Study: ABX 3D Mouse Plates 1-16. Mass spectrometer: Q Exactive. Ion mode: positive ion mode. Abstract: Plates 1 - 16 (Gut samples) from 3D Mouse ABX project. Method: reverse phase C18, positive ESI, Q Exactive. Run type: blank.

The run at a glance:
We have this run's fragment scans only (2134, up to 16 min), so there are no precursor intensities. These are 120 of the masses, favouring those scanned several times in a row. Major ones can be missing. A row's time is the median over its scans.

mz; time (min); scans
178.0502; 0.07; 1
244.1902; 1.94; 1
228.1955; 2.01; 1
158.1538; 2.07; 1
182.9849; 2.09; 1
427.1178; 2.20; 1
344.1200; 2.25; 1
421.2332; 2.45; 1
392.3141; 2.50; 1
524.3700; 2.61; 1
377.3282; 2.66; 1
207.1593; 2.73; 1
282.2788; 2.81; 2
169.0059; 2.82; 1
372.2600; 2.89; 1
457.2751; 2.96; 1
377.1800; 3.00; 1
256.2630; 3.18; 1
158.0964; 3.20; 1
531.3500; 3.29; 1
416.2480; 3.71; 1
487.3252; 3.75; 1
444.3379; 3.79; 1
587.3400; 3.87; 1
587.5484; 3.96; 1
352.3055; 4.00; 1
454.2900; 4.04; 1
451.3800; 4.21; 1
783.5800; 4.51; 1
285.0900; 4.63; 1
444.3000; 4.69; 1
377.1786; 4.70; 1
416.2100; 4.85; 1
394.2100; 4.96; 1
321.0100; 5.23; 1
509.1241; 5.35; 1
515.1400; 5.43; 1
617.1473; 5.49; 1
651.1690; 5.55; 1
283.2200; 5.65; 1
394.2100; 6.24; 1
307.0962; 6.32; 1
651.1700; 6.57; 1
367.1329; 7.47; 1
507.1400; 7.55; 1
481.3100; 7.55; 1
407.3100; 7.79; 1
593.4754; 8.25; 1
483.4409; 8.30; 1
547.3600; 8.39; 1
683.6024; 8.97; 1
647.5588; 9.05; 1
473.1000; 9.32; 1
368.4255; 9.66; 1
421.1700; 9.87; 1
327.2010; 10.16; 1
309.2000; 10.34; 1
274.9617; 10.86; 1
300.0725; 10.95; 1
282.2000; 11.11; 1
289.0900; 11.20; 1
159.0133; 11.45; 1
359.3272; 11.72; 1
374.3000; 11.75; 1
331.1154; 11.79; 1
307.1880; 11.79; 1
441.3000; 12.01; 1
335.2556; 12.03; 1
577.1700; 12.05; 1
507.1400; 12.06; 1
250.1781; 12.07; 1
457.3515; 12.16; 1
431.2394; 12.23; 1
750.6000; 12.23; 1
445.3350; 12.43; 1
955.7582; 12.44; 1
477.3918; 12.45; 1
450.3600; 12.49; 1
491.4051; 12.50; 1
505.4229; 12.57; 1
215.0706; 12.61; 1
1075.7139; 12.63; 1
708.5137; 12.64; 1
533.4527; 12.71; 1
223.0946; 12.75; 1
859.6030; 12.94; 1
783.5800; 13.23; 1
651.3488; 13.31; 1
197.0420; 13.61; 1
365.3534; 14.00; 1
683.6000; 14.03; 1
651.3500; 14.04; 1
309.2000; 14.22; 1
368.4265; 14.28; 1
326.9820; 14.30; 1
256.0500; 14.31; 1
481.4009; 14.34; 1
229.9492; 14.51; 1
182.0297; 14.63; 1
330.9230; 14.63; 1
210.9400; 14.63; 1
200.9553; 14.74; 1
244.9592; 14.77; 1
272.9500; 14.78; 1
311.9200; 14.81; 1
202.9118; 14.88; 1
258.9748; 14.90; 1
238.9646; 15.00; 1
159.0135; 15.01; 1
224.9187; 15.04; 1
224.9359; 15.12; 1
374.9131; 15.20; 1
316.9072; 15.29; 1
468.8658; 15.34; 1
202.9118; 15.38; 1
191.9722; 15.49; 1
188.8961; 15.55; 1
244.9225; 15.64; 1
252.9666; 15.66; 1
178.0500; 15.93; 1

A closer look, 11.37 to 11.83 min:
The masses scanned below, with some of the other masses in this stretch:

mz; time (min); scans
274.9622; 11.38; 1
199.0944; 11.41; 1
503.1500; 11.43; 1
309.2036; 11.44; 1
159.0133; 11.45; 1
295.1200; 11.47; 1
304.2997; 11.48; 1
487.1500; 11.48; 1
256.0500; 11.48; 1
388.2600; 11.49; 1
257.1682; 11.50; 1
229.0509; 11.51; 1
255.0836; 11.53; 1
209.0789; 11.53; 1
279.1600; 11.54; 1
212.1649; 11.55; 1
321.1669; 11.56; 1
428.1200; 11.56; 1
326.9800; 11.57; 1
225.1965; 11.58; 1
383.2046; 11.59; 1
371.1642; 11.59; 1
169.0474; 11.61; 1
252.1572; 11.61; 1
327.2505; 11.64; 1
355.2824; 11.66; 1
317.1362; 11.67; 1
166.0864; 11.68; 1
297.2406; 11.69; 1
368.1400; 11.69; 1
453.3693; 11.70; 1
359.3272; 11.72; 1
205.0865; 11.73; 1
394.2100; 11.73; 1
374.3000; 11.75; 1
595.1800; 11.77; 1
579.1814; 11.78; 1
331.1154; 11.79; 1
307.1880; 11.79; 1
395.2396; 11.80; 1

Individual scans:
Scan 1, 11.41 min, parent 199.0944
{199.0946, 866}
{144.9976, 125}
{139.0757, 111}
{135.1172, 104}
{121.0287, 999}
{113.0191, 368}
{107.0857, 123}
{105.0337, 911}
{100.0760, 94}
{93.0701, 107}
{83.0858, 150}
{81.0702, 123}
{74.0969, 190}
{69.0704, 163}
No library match. No confident formula. By mass alone: 83.0858 C6H11+, 69.0704 C5H9+.

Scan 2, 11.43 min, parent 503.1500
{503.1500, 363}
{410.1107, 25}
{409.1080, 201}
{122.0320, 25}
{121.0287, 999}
Likely formula C32H22O6 ([M+H]+, ion C32H23O6+).
Assigned peaks: 503.1500: precursor | 409.1080: C26H17O5+ loss of C6H6O

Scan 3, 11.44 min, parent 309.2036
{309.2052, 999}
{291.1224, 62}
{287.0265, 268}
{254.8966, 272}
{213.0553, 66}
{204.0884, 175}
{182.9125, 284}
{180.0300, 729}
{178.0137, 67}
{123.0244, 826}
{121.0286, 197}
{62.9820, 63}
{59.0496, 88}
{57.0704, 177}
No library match. No confident formula. By mass alone: 59.0496 C3H7O+, 57.0704 C4H9+.

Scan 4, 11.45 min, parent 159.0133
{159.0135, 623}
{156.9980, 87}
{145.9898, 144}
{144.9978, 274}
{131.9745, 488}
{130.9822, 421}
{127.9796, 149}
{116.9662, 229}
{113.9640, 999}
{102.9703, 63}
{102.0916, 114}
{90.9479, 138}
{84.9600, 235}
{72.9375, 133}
Likely inorganic or metal-containing ion.

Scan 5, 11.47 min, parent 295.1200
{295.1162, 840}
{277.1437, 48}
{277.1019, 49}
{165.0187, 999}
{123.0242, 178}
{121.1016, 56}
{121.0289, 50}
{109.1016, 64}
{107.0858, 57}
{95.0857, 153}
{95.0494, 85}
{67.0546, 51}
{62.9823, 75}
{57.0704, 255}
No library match. No confident formula. By mass alone: 121.1016 C9H13+, 109.1016 C8H13+, 107.0858 C8H11+, 95.0857 C7H11+, 67.0546 C5H7+, 57.0704 C4H9+.

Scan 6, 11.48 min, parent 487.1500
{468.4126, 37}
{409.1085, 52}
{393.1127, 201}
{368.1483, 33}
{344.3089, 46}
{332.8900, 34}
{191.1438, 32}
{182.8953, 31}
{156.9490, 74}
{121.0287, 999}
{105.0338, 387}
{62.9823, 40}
Best ion formula, uncertain: C32H23O5+.
Assigned peaks: 409.1085: C26H17O5+ loss of C6H6 | 393.1127: C26H17O4+ loss of C6H6O | 105.0338: C7H5O+

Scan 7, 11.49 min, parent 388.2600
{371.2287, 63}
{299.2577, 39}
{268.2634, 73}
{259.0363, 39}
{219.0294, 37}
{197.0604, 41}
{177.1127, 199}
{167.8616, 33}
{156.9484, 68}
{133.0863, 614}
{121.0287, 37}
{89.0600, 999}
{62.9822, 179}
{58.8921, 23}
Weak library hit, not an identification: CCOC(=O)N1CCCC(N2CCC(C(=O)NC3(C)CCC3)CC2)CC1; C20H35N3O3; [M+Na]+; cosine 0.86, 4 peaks. Candidate ion formulas, none certain: C20H39NO4P+ 0.17. By mass alone: 89.0600 C4H9O2+. Often a marker: 89.0600 (polyethylene glycol unit); isomers are possible.

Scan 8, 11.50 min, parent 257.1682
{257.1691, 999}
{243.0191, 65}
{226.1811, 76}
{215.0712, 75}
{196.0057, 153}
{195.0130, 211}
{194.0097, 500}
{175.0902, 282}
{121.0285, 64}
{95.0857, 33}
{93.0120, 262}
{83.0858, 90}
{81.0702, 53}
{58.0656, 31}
Best ion formula, uncertain: C13H25N2OS+.

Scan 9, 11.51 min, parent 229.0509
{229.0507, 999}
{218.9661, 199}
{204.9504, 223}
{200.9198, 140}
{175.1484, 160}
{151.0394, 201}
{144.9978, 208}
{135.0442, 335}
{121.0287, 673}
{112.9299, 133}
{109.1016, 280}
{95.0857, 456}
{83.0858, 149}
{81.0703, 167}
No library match. No confident formula.

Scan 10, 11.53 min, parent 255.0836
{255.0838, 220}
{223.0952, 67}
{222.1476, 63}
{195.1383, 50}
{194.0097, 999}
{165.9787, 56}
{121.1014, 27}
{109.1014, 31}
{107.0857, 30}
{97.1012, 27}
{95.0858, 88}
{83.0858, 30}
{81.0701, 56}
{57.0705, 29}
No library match. No confident formula. By mass alone: 95.0858 C7H11+, 81.0701 C6H9+.

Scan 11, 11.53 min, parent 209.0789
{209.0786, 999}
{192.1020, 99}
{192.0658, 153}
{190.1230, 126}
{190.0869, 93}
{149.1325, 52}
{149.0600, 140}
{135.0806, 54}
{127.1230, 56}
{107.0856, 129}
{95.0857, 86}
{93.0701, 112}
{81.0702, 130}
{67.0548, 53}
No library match. No confident formula. By mass alone: 107.0856 C8H11+, 95.0857 C7H11+, 93.0701 C7H9+, 81.0702 C6H9+, 67.0548 C5H7+.

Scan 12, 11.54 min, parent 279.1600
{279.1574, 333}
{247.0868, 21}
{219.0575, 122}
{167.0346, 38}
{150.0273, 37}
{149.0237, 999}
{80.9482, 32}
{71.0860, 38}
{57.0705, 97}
Tentatively MEHP, CCCCC(CC)COC(=O)c1ccccc1C(=O)O or a related isomer (C16H22O4, [M+H]+). Likely class: Benzene and substituted derivatives.
Assigned peaks: 279.1574: precursor | 149.0237: C8H5O3+ | 57.0705: C4H9+
Possible structures for C16H22O4 [M+H]+ (probability): MEHP, CCCCC(CC)COC(=O)c1ccccc1C(=O)O: 0.32 | Octyl hydrogen phthalate, CCCCCCCCOC(=O)c1ccccc1C(=O)O: 0.04 | none of these: 0.64

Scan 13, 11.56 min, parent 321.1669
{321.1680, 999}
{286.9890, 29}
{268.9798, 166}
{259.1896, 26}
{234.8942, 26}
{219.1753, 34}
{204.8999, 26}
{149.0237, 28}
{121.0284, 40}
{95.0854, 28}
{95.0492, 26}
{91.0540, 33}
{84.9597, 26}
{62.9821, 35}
Best ion formula, uncertain: C13H25N2O7+. This spectrum alone may not be enough to confirm it.

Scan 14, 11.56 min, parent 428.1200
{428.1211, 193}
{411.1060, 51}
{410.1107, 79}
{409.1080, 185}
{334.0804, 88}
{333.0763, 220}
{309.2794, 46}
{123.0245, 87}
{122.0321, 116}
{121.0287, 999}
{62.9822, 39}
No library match. Candidate ion formulas, none certain: C17H23N3O8P+ 0.11.

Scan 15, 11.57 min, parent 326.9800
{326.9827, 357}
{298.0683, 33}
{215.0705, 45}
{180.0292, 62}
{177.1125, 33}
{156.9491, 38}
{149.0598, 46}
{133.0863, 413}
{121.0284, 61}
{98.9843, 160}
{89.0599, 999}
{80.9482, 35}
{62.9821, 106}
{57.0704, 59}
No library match. No confident formula. By mass alone: 89.0599 C4H9O2+, 57.0704 C4H9+. Often a marker: 89.0599 (polyethylene glycol unit); isomers are possible.

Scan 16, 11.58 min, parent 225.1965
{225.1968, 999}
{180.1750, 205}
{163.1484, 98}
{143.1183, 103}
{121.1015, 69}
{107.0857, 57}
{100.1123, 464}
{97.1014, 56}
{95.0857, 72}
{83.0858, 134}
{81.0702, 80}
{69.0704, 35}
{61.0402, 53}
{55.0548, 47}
Tentatively Dicyclohexylurea, O=C(NC1CCCCC1)NC1CCCCC1 or a related isomer (C13H24N2O, [M+H]+).
Assigned peaks: 225.1968: precursor | 180.1750: C12H22N+ loss of CH3NO | 163.1484: C12H19+ loss of CH6N2O | 143.1183: C7H15N2O+ loss of C6H10 | 121.1015: C9H13+ | 107.0857: C8H11+ | 100.1123: C6H14N+ | 97.1014: C7H13+ | 95.0857: C7H11+ | 83.0858: C6H11+ | 81.0702: C6H9+ | 69.0704: C5H9+ | 55.0548: C4H7+
Possible structures for C13H24N2O [M+H]+ (probability): Dicyclohexylurea, O=C(NC1CCCCC1)NC1CCCCC1: 0.37 | none of these: 0.63

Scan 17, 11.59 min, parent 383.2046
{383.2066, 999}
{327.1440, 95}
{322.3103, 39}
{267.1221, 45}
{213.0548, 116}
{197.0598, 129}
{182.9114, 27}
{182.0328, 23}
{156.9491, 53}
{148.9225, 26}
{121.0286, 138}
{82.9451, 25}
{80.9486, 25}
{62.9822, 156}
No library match. No confident formula. Mass differences fit C4H8 to 327.1440.

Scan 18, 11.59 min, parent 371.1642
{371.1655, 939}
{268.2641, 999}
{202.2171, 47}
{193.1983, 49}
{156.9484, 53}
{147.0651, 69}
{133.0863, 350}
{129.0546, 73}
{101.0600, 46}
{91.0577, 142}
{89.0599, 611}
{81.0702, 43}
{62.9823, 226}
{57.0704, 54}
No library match. No confident formula. By mass alone: 89.0599 C4H9O2+, 57.0704 C4H9+. Often a marker: 89.0599 (polyethylene glycol unit); isomers are possible.

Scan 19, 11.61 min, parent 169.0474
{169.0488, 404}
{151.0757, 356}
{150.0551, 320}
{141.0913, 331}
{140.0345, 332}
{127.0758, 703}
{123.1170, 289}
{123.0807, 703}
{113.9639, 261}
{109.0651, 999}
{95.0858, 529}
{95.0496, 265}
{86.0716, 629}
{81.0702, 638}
Best ion formula, uncertain: C6H10NaO4+. This spectrum alone may not be enough to confirm it.

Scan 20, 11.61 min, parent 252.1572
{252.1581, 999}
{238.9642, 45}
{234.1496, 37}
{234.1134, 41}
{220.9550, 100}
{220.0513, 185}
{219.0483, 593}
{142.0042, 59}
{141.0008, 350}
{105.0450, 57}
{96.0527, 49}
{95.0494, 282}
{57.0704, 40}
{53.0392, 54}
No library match. No confident formula. By mass alone: 57.0704 C4H9+, 53.0392 C4H5+.

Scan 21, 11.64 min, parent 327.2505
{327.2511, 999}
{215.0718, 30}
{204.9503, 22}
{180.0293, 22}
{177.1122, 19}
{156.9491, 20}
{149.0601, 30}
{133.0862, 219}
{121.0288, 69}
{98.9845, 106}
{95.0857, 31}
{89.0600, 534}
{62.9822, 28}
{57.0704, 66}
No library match. No confident formula. By mass alone: 95.0857 C7H11+, 89.0600 C4H9O2+, 57.0704 C4H9+. Often a marker: 89.0600 (polyethylene glycol unit); isomers are possible.

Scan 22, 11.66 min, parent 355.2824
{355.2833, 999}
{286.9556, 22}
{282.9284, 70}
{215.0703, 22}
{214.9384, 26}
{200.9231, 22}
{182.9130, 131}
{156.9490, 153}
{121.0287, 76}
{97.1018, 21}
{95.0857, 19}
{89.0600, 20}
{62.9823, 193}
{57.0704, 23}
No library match. No confident formula. By mass alone: 97.1018 C7H13+, 95.0857 C7H11+, 89.0600 C4H9O2+, 57.0704 C4H9+.

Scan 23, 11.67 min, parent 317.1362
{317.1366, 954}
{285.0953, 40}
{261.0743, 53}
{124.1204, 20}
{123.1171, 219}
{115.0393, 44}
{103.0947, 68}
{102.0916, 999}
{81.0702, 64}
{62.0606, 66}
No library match. No confident formula. By mass alone: 123.1171 C9H15+, 81.0702 C6H9+, 62.0606 C2H8NO+.

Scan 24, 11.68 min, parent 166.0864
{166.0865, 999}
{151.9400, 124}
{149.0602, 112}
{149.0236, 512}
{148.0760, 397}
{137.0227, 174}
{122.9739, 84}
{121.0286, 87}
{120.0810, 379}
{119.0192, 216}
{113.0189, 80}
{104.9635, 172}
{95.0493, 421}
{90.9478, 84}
Likely formula C9H11NO2 ([M+H]+, ion C9H12NO2+).
Assigned peaks: 166.0865: precursor | 149.0602: C9H9O2+ loss of NH3 | 148.0760: C9H10NO+ loss of H2O | 120.0810: C8H10N+ loss of CH2O2 | 95.0493: C6H7O+ loss of C3H5NO

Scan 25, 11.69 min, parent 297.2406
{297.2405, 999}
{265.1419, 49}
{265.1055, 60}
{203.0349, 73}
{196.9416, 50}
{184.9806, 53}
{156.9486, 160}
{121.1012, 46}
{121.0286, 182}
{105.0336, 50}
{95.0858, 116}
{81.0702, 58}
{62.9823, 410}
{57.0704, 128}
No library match. No confident formula. By mass alone: 121.1012 C9H13+, 95.0858 C7H11+, 81.0702 C6H9+, 57.0704 C4H9+.

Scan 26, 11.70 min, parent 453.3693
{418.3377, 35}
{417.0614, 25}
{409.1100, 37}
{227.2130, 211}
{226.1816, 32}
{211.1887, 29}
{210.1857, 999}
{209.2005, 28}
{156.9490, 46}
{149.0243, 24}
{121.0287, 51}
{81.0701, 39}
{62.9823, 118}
Best ion formula, uncertain: C26H49N2O4+.
Assigned peaks: 227.2130: C13H27N2O+ | 210.1857: C13H24NO+

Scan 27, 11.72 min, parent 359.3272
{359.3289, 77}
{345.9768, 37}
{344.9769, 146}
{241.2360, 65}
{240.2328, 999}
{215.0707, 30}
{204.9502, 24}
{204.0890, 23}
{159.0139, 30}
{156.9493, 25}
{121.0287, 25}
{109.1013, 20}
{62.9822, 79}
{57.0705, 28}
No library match. Candidate ion formulas, none certain: C20H43N2O3+ 0.19.

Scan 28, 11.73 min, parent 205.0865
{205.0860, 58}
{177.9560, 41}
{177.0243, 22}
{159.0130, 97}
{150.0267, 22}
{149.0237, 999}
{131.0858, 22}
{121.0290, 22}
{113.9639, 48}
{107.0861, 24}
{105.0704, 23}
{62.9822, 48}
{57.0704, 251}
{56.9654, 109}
Composition C12H13O3+; not identified further.
Assigned peaks: 205.0860: precursor | 149.0237: C8H5O3+ loss of C4H8 | 57.0704: C4H9+

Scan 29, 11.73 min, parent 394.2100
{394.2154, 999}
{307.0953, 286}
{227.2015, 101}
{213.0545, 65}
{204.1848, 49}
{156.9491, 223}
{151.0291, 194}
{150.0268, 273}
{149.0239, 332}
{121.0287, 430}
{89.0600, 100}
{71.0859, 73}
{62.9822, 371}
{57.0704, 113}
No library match. No confident formula. By mass alone: 89.0600 C4H9O2+, 71.0859 C5H11+, 57.0704 C4H9+. Often a marker: 89.0600 (polyethylene glycol unit); isomers are possible.

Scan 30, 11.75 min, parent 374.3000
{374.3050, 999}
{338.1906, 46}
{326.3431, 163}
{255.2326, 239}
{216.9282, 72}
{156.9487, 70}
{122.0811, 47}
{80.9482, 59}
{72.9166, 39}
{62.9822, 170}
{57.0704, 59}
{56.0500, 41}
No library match. No confident formula. By mass alone: 122.0811 C4H12NO3+, 57.0704 C4H9+, 56.0500 C3H6N+.

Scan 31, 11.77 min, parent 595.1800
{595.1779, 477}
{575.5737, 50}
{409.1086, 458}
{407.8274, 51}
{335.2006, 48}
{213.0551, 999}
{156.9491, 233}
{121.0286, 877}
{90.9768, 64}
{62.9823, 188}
Best ion formula, uncertain: C38H27O7+.
Assigned peaks: 595.1779: precursor | 409.1086: C26H17O5+ | 213.0551: C13H9O3+

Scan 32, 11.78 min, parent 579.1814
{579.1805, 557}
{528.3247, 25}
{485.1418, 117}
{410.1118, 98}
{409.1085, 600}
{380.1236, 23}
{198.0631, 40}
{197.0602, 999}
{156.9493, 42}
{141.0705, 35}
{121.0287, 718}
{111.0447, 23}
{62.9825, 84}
Best ion formula, uncertain: C38H27O6+.
Assigned peaks: 579.1805: precursor | 485.1418: C32H21O5+ loss of C6H6O | 409.1085: C26H17O5+ | 197.0602: C13H9O2+

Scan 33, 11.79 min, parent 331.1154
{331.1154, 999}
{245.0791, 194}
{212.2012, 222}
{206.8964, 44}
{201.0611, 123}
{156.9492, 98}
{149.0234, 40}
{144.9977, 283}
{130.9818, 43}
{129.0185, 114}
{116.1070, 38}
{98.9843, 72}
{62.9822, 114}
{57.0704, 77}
Best ion formula, uncertain: C16H20NaO6+.

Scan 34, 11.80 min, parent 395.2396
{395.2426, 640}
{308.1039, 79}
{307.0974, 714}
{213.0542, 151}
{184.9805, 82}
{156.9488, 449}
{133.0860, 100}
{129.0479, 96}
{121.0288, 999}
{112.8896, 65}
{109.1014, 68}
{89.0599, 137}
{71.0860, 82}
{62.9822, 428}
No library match. No confident formula. By mass alone: 109.1014 C8H13+, 89.0599 C4H9O2+, 71.0860 C5H11+.

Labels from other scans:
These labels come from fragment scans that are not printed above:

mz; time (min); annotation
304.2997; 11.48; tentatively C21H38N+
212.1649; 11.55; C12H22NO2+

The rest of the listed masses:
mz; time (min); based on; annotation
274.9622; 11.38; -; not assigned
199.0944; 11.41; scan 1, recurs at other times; not assigned (perhaps background, or a peak's tail)
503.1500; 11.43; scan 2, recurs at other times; probably C32H22O6 [M+H]+ (perhaps background, or a peak's tail)
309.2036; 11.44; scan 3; not assigned
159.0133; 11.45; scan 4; probably an inorganic or metal-containing ion
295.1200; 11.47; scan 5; not assigned
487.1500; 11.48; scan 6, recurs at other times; tentatively C32H23O5+ (perhaps background, or a peak's tail)
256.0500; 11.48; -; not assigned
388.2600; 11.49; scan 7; not assigned
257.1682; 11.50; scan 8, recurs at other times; tentatively C13H25N2OS+ (perhaps background, or a peak's tail)
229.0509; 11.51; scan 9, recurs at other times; not assigned (perhaps background, or a peak's tail)
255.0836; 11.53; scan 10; not assigned
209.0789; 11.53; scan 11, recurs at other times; not assigned (perhaps background, or a peak's tail)
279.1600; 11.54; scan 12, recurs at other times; tentatively MEHP or an isomer, C16H22O4 [M+H]+, usually a lab contaminant (perhaps background, or a peak's tail)
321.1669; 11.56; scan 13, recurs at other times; tentatively C13H25N2O7+ (perhaps background, or a peak's tail)
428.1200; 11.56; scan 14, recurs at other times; not assigned (perhaps background, or a peak's tail)
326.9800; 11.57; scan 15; not assigned
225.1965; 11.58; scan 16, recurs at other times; tentatively Dicyclohexylurea or an isomer, C13H24N2O [M+H]+, usually a lab contaminant (perhaps background, or a peak's tail)
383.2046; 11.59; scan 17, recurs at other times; not assigned (perhaps background, or a peak's tail)
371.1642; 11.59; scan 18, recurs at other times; not assigned (perhaps background, or a peak's tail)
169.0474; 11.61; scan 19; tentatively C6H10NaO4+
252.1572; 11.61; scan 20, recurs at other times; not assigned (perhaps background, or a peak's tail)
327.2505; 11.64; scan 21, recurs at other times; not assigned (perhaps background, or a peak's tail)
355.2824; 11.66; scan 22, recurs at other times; not assigned (perhaps background, or a peak's tail)
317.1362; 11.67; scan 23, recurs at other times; not assigned (perhaps background, or a peak's tail)
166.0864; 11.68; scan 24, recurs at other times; probably C9H11NO2 [M+H]+ (perhaps background, or a peak's tail)
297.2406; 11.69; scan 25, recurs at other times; not assigned (perhaps background, or a peak's tail)
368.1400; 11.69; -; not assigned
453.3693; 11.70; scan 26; tentatively C26H49N2O4+
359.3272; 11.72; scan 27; not assigned
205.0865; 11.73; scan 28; C12H13O3+
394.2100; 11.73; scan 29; not assigned
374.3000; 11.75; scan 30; not assigned
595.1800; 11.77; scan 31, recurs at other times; tentatively C38H27O7+ (perhaps background, or a peak's tail)
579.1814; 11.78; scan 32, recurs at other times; tentatively C38H27O6+ (perhaps background, or a peak's tail)
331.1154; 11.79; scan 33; tentatively C16H20NaO6+
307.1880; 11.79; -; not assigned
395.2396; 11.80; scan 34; not assigned